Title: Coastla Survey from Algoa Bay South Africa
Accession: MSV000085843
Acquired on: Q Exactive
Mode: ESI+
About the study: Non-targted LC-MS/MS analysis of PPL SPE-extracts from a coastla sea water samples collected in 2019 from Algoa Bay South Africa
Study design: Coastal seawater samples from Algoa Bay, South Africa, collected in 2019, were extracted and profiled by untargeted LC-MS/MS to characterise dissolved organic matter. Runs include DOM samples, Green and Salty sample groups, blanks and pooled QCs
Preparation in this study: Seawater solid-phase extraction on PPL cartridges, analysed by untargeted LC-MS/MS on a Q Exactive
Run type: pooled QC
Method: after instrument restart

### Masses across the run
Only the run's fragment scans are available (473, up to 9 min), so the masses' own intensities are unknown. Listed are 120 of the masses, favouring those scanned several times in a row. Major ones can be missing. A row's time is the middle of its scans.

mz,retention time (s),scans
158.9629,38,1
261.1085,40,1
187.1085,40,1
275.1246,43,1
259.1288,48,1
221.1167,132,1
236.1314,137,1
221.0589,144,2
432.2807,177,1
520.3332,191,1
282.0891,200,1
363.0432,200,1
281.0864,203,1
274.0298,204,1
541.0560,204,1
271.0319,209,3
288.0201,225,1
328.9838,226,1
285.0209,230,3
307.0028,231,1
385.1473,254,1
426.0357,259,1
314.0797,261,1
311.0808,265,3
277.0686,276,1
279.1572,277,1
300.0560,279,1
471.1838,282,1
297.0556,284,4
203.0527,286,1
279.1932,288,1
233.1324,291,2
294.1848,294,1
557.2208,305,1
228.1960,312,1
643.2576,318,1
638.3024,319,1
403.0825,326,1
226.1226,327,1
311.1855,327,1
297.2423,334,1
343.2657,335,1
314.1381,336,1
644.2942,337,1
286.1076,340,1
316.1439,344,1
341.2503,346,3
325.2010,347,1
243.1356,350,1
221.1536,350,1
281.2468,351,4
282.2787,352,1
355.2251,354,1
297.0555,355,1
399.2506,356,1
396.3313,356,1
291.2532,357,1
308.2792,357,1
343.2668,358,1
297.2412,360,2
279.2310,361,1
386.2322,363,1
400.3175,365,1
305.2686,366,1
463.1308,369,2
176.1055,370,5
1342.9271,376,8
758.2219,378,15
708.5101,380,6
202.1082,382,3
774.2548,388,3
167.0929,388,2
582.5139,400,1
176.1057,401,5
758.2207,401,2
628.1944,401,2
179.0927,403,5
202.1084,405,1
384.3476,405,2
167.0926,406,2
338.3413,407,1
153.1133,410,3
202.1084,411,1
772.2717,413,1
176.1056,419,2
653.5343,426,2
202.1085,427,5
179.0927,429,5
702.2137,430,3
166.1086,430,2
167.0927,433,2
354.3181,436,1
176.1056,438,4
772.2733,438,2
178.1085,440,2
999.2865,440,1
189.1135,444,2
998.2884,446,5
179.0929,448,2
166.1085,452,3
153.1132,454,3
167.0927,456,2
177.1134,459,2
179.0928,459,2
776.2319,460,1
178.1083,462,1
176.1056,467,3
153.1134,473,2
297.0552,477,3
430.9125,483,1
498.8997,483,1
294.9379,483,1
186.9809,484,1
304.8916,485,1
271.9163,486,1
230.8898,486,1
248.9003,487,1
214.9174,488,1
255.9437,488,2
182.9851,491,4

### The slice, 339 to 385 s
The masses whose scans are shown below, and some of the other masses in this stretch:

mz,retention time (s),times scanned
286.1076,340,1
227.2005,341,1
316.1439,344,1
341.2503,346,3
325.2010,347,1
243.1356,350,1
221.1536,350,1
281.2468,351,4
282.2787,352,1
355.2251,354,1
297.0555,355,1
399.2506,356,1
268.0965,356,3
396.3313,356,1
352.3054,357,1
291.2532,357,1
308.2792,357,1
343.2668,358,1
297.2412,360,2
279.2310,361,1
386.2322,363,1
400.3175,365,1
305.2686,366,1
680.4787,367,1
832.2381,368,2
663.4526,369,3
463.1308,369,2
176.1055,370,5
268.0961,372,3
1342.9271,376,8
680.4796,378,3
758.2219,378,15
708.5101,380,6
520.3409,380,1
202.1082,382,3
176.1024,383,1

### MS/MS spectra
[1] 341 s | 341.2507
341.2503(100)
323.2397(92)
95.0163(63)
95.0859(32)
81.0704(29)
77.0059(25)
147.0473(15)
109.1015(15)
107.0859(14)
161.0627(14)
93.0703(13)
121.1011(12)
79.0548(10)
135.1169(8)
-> Candidate ion formulas, none certain: C20H37O2S+, score 0.67. Under C20H37O2S+: assigned ions: 323.2397 C20H35OS+, 161.0627 C7H13O2S+, 147.0473 C6H11O2S+, 135.1169 C10H15+, 121.1011 C9H13+, 109.1015 C8H13+, 107.0859 C8H11+, 95.0859 C7H11+, 95.0163 C2H7O2S+, 93.0703 C7H9+, 81.0704 C6H9+, 79.0548 C6H7+, 77.0059 C2H5OS+.

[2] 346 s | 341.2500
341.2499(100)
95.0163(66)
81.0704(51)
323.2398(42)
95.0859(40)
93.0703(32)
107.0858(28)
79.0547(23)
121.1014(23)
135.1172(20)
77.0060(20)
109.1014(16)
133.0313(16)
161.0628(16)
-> Losses from the precursor: H2O to 323.2398. Fragments with one fitting formula: 135.1172 C10H15+, 121.1014 C9H13+, 109.1014 C8H13+, 107.0858 C8H11+, 95.0859 C7H11+, 93.0703 C7H9+, 81.0704 C6H9+, 79.0547 C6H7+. Candidate ion formulas, none certain: C20H37O2S+, score 0.09.

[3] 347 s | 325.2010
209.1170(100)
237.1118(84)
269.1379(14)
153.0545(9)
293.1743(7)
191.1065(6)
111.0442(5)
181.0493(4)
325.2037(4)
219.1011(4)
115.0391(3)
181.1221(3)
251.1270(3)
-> C18H29O5+; most likely C18H28O5 as [M+H]+. No structure assigned. Estimated probability 0.84.
Fragment ions:
111.0442 C6H7O2+
153.0545 C8H9O3+
181.0493 C9H9O4+
191.1065 C12H15O2+
209.1170 C12H17O3+
237.1118 C13H17O4+ (C5H12O lost)
269.1379 C14H21O5+ (C4H8 lost)
293.1743 C17H25O4+ (CH4O lost)
325.2037 C18H29O5+ (precursor)

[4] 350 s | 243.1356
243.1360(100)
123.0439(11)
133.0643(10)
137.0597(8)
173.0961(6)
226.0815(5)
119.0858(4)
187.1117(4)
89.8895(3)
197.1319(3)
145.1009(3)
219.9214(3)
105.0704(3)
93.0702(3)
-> Best ion formula, uncertain: C14H20NaO2+. Estimated probability 0.82.
Fragment ions:
93.0702 C7H9+
105.0704 C8H9+
119.0858 C9H11+
123.0439 C7H7O2+
133.0643 C9H9O+
137.0597 C8H9O2+
145.1009 C11H13+ (C3H7NaO2 lost)
173.0961 C12H13O+
187.1117 C13H15O+
243.1360 C14H20NaO2+ (precursor)

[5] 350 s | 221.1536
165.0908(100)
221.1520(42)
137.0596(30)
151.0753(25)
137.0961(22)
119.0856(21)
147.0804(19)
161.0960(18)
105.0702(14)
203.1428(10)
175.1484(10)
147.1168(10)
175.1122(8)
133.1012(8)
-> Tentatively 2,6-Di-tert-butyl-1,4-benzoquinone, CC(C)(C)C1=CC(=O)C=C(C(C)(C)C)C1=O (C14H20O2, [M+H]+). Estimated probability 0.61.
Fragment ions:
105.0702 C8H9+
119.0856 C9H11+
133.1012 C10H13+ (C4H8O2 lost)
137.0596 C8H9O2+ (C6H12 lost)
137.0961 C9H13O+ (C5H8O lost)
147.0804 C10H11O+ (C4H10O lost)
147.1168 C11H15+ (C3H6O2 lost)
151.0753 C9H11O2+ (C5H10 lost)
161.0960 C11H13O+ (C3H8O lost)
165.0908 C10H13O2+ (C4H8 lost)
175.1122 C12H15O+ (C2H6O lost)
175.1484 C13H19+ (CH2O2 lost)
203.1428 C14H19O+ (H2O lost)
221.1520 C14H21O2+ (precursor)
Structure candidates for C14H20O2 [M+H]+, most likely first:
2,6-Di-tert-butyl-1,4-benzoquinone, CC(C)(C)C1=CC(=O)C=C(C(C)(C)C)C1=O: 0.61
CC(C)(C)C1=CC(=O)C(C(C)(C)C)=CC1=O: 0.07
2,2,5,7,8-Pentamethyl-6-chromanol, Cc1c(C)c2c(c(C)c1O)CCC(C)(C)O2: 0.06
2,6-di(butan-2-yl)cyclohexa-2,5-diene-1,4-dione, CCC(C)C1=CC(=O)C=C(C(C)CC)C1=O: 0.04
something else: 0.22

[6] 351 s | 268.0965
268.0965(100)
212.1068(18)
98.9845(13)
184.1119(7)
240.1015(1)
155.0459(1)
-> Composition C16H14NO3+; not identified further. Estimated probability 0.90. Class: Coumarins and derivatives.
Fragment ions:
184.1119 C13H14N+ (C3O3 lost)
212.1068 C14H14NO+ (C2O2 lost)
240.1015 C15H14NO2+ (CO lost)
268.0965 C16H14NO3+ (precursor)

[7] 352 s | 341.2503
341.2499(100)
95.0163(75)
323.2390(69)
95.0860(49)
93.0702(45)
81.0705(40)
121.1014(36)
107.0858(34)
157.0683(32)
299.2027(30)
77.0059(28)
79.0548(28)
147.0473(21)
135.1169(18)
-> Fragments with one fitting formula: 135.1169 C10H15+, 121.1014 C9H13+, 107.0858 C8H11+, 95.0860 C7H11+, 93.0702 C7H9+, 81.0705 C6H9+, 79.0548 C6H7+.

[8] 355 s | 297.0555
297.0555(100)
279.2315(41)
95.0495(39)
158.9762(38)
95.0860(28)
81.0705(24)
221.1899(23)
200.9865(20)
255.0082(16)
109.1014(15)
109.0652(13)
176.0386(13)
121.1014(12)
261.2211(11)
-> Composition C14H15Cl2N2O+; not identified further. Estimated probability 1.00. Class: Benzene and substituted derivatives.
Fragment ions:
81.0705 C6H9+
95.0495 C6H7O+
95.0860 C7H11+
109.0652 C7H9O+
109.1014 C8H13+
121.1014 C9H13+
158.9762 C7H5Cl2+
176.0386 C11H9Cl+•
200.9865 C9H7Cl2O+ (C5H8N2 lost)
255.0082 C11H9Cl2N2O+ (C3H6 lost)
297.0555 C14H15Cl2N2O+ (precursor)

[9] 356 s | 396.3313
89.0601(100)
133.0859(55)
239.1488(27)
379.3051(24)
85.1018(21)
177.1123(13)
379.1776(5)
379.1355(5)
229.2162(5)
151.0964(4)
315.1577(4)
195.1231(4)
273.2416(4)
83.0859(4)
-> [M+NH4]+ of C20H42O6; a weak lead is 2-[2-[2-[2-(2-decoxyethoxy)ethoxy]ethoxy]ethoxy]ethanol, CCCCCCCCCCOCCOCCOCCOCCOCCO or something close to it. Estimated probability 0.50. Class: Organooxygen compounds.
Fragment ions:
83.0859 C6H11+
85.1018 C6H13+
89.0601 C4H9O2+
133.0859 C6H13O3+
151.0964 C6H15O4+
177.1123 C8H17O4+
195.1231 C8H19O5+
239.1488 C10H23O6+
379.3051 C20H43O6+ (NH3 lost)

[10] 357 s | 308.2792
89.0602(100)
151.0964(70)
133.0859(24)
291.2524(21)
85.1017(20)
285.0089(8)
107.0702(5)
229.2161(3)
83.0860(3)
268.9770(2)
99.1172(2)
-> [M+NH4]+ of C16H34O4; a weak lead is 2-[2-(2-decoxyethoxy)ethoxy]ethanol, CCCCCCCCCCOCCOCCOCCO or something close to it. Estimated probability 0.56. Class: Organooxygen compounds.
Fragment ions:
85.1017 C6H13+
107.0702 C4H11O3+
151.0964 C6H15O4+
291.2524 C16H35O4+ (NH3 lost)

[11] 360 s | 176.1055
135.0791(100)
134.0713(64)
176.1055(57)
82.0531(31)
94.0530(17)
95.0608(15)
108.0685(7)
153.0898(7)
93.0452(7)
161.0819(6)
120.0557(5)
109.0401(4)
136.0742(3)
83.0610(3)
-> Fragments with one fitting formula: 134.0713 C7H8N3+.

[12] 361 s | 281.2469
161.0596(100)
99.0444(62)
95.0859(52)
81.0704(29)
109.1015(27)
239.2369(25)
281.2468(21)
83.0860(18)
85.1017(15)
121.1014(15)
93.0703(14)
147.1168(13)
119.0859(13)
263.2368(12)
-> Composition C18H33O2+; not identified further. Estimated probability 0.95.
Fragment ions:
81.0704 C6H9+
83.0860 C6H11+
85.1017 C6H13+
93.0703 C7H9+
95.0859 C7H11+
99.0444 C5H7O2+
109.1015 C8H13+
119.0859 C9H11+
121.1014 C9H13+
147.1168 C11H15+
239.2369 C16H31O+ (C2H2O lost)
263.2368 C18H31O+ (H2O lost)
281.2468 C18H33O2+ (precursor)

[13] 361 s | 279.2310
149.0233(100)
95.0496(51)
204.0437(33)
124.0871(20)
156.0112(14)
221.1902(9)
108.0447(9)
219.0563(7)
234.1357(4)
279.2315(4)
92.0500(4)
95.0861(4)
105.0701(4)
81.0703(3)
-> Best ion formula, uncertain: C18H31O2+. Some main peaks are unassigned, so the spectrum may be mixed.

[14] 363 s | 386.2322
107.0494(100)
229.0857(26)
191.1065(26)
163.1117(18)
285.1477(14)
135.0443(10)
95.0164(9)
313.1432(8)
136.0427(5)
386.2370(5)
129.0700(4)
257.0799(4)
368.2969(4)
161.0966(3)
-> C23H32NO4+; most likely C23H28O4 as [M+NH4]+. No structure assigned. Estimated probability 0.90. Class: Benzene and substituted derivatives.
Fragment ions:
107.0494 C7H7O+
129.0700 C10H9+
135.0443 C8H7O2+
163.1117 C11H15O+
191.1065 C12H15O2+
229.0857 C14H13O3+
313.1432 C19H21O4+ (C4H11N lost)
386.2370 C23H32NO4+ (precursor)
Structure candidates for C23H28O4 [M+NH4]+, most likely first:
CC(C)(C)c1cc(C=O)cc(Cc2cc(C=O)cc(C(C)(C)C)c2O)c1O: 0.12
CC(C)(C)c1cc(Cc2ccc(OC=O)c(C(C)(C)C)c2)ccc1OC=O (in silico): 0.03
something else: 0.85

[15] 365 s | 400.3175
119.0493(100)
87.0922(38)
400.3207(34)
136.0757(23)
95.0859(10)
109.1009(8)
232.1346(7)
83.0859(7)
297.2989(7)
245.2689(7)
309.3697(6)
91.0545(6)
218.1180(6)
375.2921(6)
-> Candidate ion formulas, none certain: C21H42N3O4+, score 0.65. If right, neutral C21H41N3O4, [M+H]+. Under C21H42N3O4+: assigned product ions: 218.1180 C13H16NO2+, 136.0757 C8H10NO+, 119.0493 C8H7O+, 109.1009 C8H13+, 95.0859 C7H11+, 91.0545 C7H7+, 87.0922 C4H11N2+, 83.0859 C6H11+.

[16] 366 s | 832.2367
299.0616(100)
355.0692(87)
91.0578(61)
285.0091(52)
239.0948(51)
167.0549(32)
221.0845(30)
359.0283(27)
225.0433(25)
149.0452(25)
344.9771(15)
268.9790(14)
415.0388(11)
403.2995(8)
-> Likely siloxane background ion. Estimated probability 0.95.

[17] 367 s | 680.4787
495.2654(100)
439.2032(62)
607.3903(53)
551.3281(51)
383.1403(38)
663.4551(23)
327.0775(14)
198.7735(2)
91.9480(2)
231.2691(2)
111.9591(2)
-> Likely Tris(2,4-di-tert-butylphenyl)phosphate, CC(C)(C)c1ccc(OP(=O)(Oc2ccc(C(C)(C)C)cc2C(C)(C)C)Oc2ccc(C(C)(C)C)cc2C(C)(C)C)c(C(C)(C)C)c1 (C42H63O4P, [M+NH4]+). Estimated probability 0.84. Class: Organic phosphoric acids and derivatives.
Fragment ions:
327.0775 C18H16O4P+
383.1403 C22H24O4P+
439.2032 C26H32O4P+
495.2654 C30H40O4P+
551.3281 C34H48O4P+
607.3903 C38H56O4P+ (C4H11N lost)
663.4551 C42H64O4P+ (NH3 lost)
Structure candidates for C42H63O4P [M+NH4]+, most likely first:
Tris(2,4-di-tert-butylphenyl)phosphate, CC(C)(C)c1ccc(OP(=O)(Oc2ccc(C(C)(C)C)cc2C(C)(C)C)Oc2ccc(C(C)(C)C)cc2C(C)(C)C)c(C(C)(C)C)c1: 0.84
something else: 0.16

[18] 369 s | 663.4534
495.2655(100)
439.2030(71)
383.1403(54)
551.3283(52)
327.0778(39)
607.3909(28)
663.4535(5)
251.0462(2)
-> Likely Tris(2,4-di-tert-butylphenyl)phosphate, CC(C)(C)c1ccc(OP(=O)(Oc2ccc(C(C)(C)C)cc2C(C)(C)C)Oc2ccc(C(C)(C)C)cc2C(C)(C)C)c(C(C)(C)C)c1 or a close isomer (C42H63O4P, [M+H]+). Estimated probability 0.79. Class: Organic phosphoric acids and derivatives.
Fragment ions:
327.0778 C18H16O4P+
383.1403 C22H24O4P+
439.2030 C26H32O4P+
495.2655 C30H40O4P+
551.3283 C34H48O4P+
607.3909 C38H56O4P+ (C4H8 lost)
663.4535 C42H64O4P+ (precursor)
Structure candidates for C42H63O4P [M+H]+, most likely first:
Tris(2,4-di-tert-butylphenyl)phosphate, CC(C)(C)c1ccc(OP(=O)(Oc2ccc(C(C)(C)C)cc2C(C)(C)C)Oc2ccc(C(C)(C)C)cc2C(C)(C)C)c(C(C)(C)C)c1: 0.31
tris(3,5-ditert-butylphenyl) phosphate, CC(C)(C)c1cc(OP(=O)(Oc2cc(C(C)(C)C)cc(C(C)(C)C)c2)Oc2cc(C(C)(C)C)cc(C(C)(C)C)c2)cc(C(C)(C)C)c1: 0.05
tris[2-(2,4,4-trimethylpentan-2-yl)phenyl] phosphate, CC(C)(C)CC(C)(C)c1ccccc1OP(=O)(Oc1ccccc1C(C)(C)CC(C)(C)C)Oc1ccccc1C(C)(C)CC(C)(C)C: 0.05
something else: 0.59

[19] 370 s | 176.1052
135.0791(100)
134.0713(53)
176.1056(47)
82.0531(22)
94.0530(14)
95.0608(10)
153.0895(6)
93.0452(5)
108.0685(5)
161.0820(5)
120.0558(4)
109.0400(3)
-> Fragments with one fitting formula: 134.0713 C7H8N3+.

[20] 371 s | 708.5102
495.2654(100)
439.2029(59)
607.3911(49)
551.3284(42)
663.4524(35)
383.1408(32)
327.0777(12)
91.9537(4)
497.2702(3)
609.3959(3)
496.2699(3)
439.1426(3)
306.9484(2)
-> Losses from the precursor: C2H7N to 663.4524. Candidate ion formulas, none certain: C46H66N3O3+, score 0.17.

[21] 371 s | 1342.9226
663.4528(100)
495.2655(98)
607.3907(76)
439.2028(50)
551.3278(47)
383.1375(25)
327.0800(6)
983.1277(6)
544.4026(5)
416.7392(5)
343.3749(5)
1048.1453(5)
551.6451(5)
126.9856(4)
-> Composition C84H130NO8P2+; not identified further. This ion alone may not settle the call. Some main peaks are unassigned, so the spectrum may be mixed.

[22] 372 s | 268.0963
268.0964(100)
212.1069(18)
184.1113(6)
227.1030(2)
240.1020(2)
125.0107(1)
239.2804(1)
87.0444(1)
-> Composition C16H14NO3+; not identified further. Estimated probability 0.99. Class: Coumarins and derivatives.
Fragment ions:
212.1069 C14H14NO+ (C2O2 lost)
240.1020 C15H14NO2+ (CO lost)
268.0964 C16H14NO3+ (precursor)

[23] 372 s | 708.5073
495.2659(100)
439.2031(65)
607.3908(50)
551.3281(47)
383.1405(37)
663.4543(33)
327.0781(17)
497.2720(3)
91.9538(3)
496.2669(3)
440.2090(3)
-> Candidate ion formulas, none certain: C37H76NO7P2+, score 0.22.

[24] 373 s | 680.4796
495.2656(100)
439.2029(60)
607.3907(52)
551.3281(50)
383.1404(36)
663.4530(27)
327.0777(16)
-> Likely Tris(2,4-di-tert-butylphenyl)phosphate, CC(C)(C)c1ccc(OP(=O)(Oc2ccc(C(C)(C)C)cc2C(C)(C)C)Oc2ccc(C(C)(C)C)cc2C(C)(C)C)c(C(C)(C)C)c1 (C42H63O4P, [M+NH4]+). Estimated probability 0.84. Class: Organic phosphoric acids and derivatives.
Fragment ions:
327.0777 C18H16O4P+
383.1404 C22H24O4P+
439.2029 C26H32O4P+
495.2656 C30H40O4P+
551.3281 C34H48O4P+
607.3907 C38H56O4P+ (C4H11N lost)
663.4530 C42H64O4P+ (NH3 lost)
Structure candidates for C42H63O4P [M+NH4]+, most likely first:
Tris(2,4-di-tert-butylphenyl)phosphate, CC(C)(C)c1ccc(OP(=O)(Oc2ccc(C(C)(C)C)cc2C(C)(C)C)Oc2ccc(C(C)(C)C)cc2C(C)(C)C)c(C(C)(C)C)c1: 0.84
something else: 0.16

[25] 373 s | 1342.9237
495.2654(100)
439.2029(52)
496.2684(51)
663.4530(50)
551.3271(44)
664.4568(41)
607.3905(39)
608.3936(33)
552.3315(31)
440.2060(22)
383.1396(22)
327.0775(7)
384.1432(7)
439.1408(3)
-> Composition C84H130NO8P2+; not identified further. This ion alone may not settle the call.

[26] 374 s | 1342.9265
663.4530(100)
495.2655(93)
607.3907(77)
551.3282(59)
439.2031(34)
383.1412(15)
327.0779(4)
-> Composition C84H130NO8P2+; not identified further. This ion alone may not settle the call. Some main peaks are unassigned, so the spectrum may be mixed.

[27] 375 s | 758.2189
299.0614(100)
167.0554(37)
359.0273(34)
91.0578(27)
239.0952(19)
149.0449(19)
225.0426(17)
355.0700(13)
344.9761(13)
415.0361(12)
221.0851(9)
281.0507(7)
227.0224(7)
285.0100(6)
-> Likely siloxane background ion. Estimated probability 0.95.

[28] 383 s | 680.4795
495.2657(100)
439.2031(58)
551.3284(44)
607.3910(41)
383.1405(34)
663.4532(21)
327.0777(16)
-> Likely Tris(2,4-di-tert-butylphenyl)phosphate, CC(C)(C)c1ccc(OP(=O)(Oc2ccc(C(C)(C)C)cc2C(C)(C)C)Oc2ccc(C(C)(C)C)cc2C(C)(C)C)c(C(C)(C)C)c1 (C42H63O4P, [M+NH4]+). Estimated probability 0.84. Class: Organic phosphoric acids and derivatives.
Fragment ions:
327.0777 C18H16O4P+
383.1405 C22H24O4P+
439.2031 C26H32O4P+
495.2657 C30H40O4P+
551.3284 C34H48O4P+
607.3910 C38H56O4P+ (C4H11N lost)
663.4532 C42H64O4P+ (NH3 lost)
Structure candidates for C42H63O4P [M+NH4]+, most likely first:
Tris(2,4-di-tert-butylphenyl)phosphate, CC(C)(C)c1ccc(OP(=O)(Oc2ccc(C(C)(C)C)cc2C(C)(C)C)Oc2ccc(C(C)(C)C)cc2C(C)(C)C)c(C(C)(C)C)c1: 0.84
something else: 0.16

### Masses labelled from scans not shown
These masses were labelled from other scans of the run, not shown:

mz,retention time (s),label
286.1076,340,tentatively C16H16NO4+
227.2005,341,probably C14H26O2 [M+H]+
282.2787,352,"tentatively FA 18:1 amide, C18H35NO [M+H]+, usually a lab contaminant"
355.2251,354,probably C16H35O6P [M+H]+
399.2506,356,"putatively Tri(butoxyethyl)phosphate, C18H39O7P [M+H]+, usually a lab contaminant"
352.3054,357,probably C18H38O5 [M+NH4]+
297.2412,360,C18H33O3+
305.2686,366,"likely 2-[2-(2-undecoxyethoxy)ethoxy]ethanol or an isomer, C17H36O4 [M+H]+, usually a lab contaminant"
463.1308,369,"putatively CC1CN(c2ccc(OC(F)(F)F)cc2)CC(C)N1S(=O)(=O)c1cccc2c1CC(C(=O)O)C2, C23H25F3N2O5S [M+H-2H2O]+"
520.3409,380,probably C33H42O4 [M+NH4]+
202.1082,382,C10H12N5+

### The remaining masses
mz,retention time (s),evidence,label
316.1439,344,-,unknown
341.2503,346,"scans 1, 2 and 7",unknown
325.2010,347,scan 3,probably C18H28O5 [M+H]+
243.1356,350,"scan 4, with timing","probably [M+Na]+ of the molecule that gives 221.1536 (tentatively 2,6-Di-tert-butyl-1,4-benzoquinone), usually a lab contaminant"
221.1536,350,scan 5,"tentatively 2,6-Di-tert-butyl-1,4-benzoquinone, C14H20O2 [M+H]+, usually a lab contaminant"
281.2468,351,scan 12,C18H33O2+
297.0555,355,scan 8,C14H15Cl2N2O+
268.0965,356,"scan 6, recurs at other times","C16H14NO3+ (perhaps background, or a peak's tail)"
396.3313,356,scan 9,"tentatively 2-[2-[2-[2-(2-decoxyethoxy)ethoxy]ethoxy]ethoxy]ethanol or an isomer, C20H42O6 [M+NH4]+, usually a lab contaminant"
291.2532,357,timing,"probably [M+H]+ of the molecule that gives 308.2792 (tentatively 2-[2-(2-decoxyethoxy)ethoxy]ethanol or an isomer), usually a lab contaminant"
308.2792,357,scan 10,"tentatively 2-[2-(2-decoxyethoxy)ethoxy]ethanol or an isomer, C16H34O4 [M+NH4]+, usually a lab contaminant"
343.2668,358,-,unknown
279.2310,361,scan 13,tentatively C18H31O2+ (the spectrum may be mixed)
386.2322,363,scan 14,probably C23H28O4 [M+NH4]+
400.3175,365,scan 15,unknown
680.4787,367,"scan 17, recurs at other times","likely Tris(2,4-di-tert-butylphenyl)phosphate, C42H63O4P [M+NH4]+, usually a lab contaminant (perhaps background, or a peak's tail)"
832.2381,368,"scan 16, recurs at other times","probably a siloxane background ion (perhaps background, or a peak's tail)"
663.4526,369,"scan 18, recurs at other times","likely Tris(2,4-di-tert-butylphenyl)phosphate or an isomer, C42H63O4P [M+H]+, usually a lab contaminant (perhaps background, or a peak's tail)"
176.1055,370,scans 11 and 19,unknown
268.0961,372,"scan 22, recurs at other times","C16H14NO3+ (perhaps background, or a peak's tail)"
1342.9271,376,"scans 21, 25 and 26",probably C84H130NO8P2+ (the spectrum may be mixed)
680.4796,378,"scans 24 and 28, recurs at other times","likely Tris(2,4-di-tert-butylphenyl)phosphate, C42H63O4P [M+NH4]+, usually a lab contaminant (perhaps background, or a peak's tail)"
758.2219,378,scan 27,probably a siloxane background ion
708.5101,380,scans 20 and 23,unknown
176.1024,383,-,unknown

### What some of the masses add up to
- At 350 s, 2 masses probably come from one molecule, tentatively 2,6-Di-tert-butyl-1,4-benzoquinone (C14H20O2), usually a lab contaminant: 221.1536 [M+H]+ and 243.1356 [M+Na]+.
- At 357 s, 2 masses probably come from one molecule, tentatively 2-[2-(2-decoxyethoxy)ethoxy]ethanol or an isomer (C16H34O4), usually a lab contaminant: 308.2792 [M+NH4]+ and 291.2532 [M+H]+.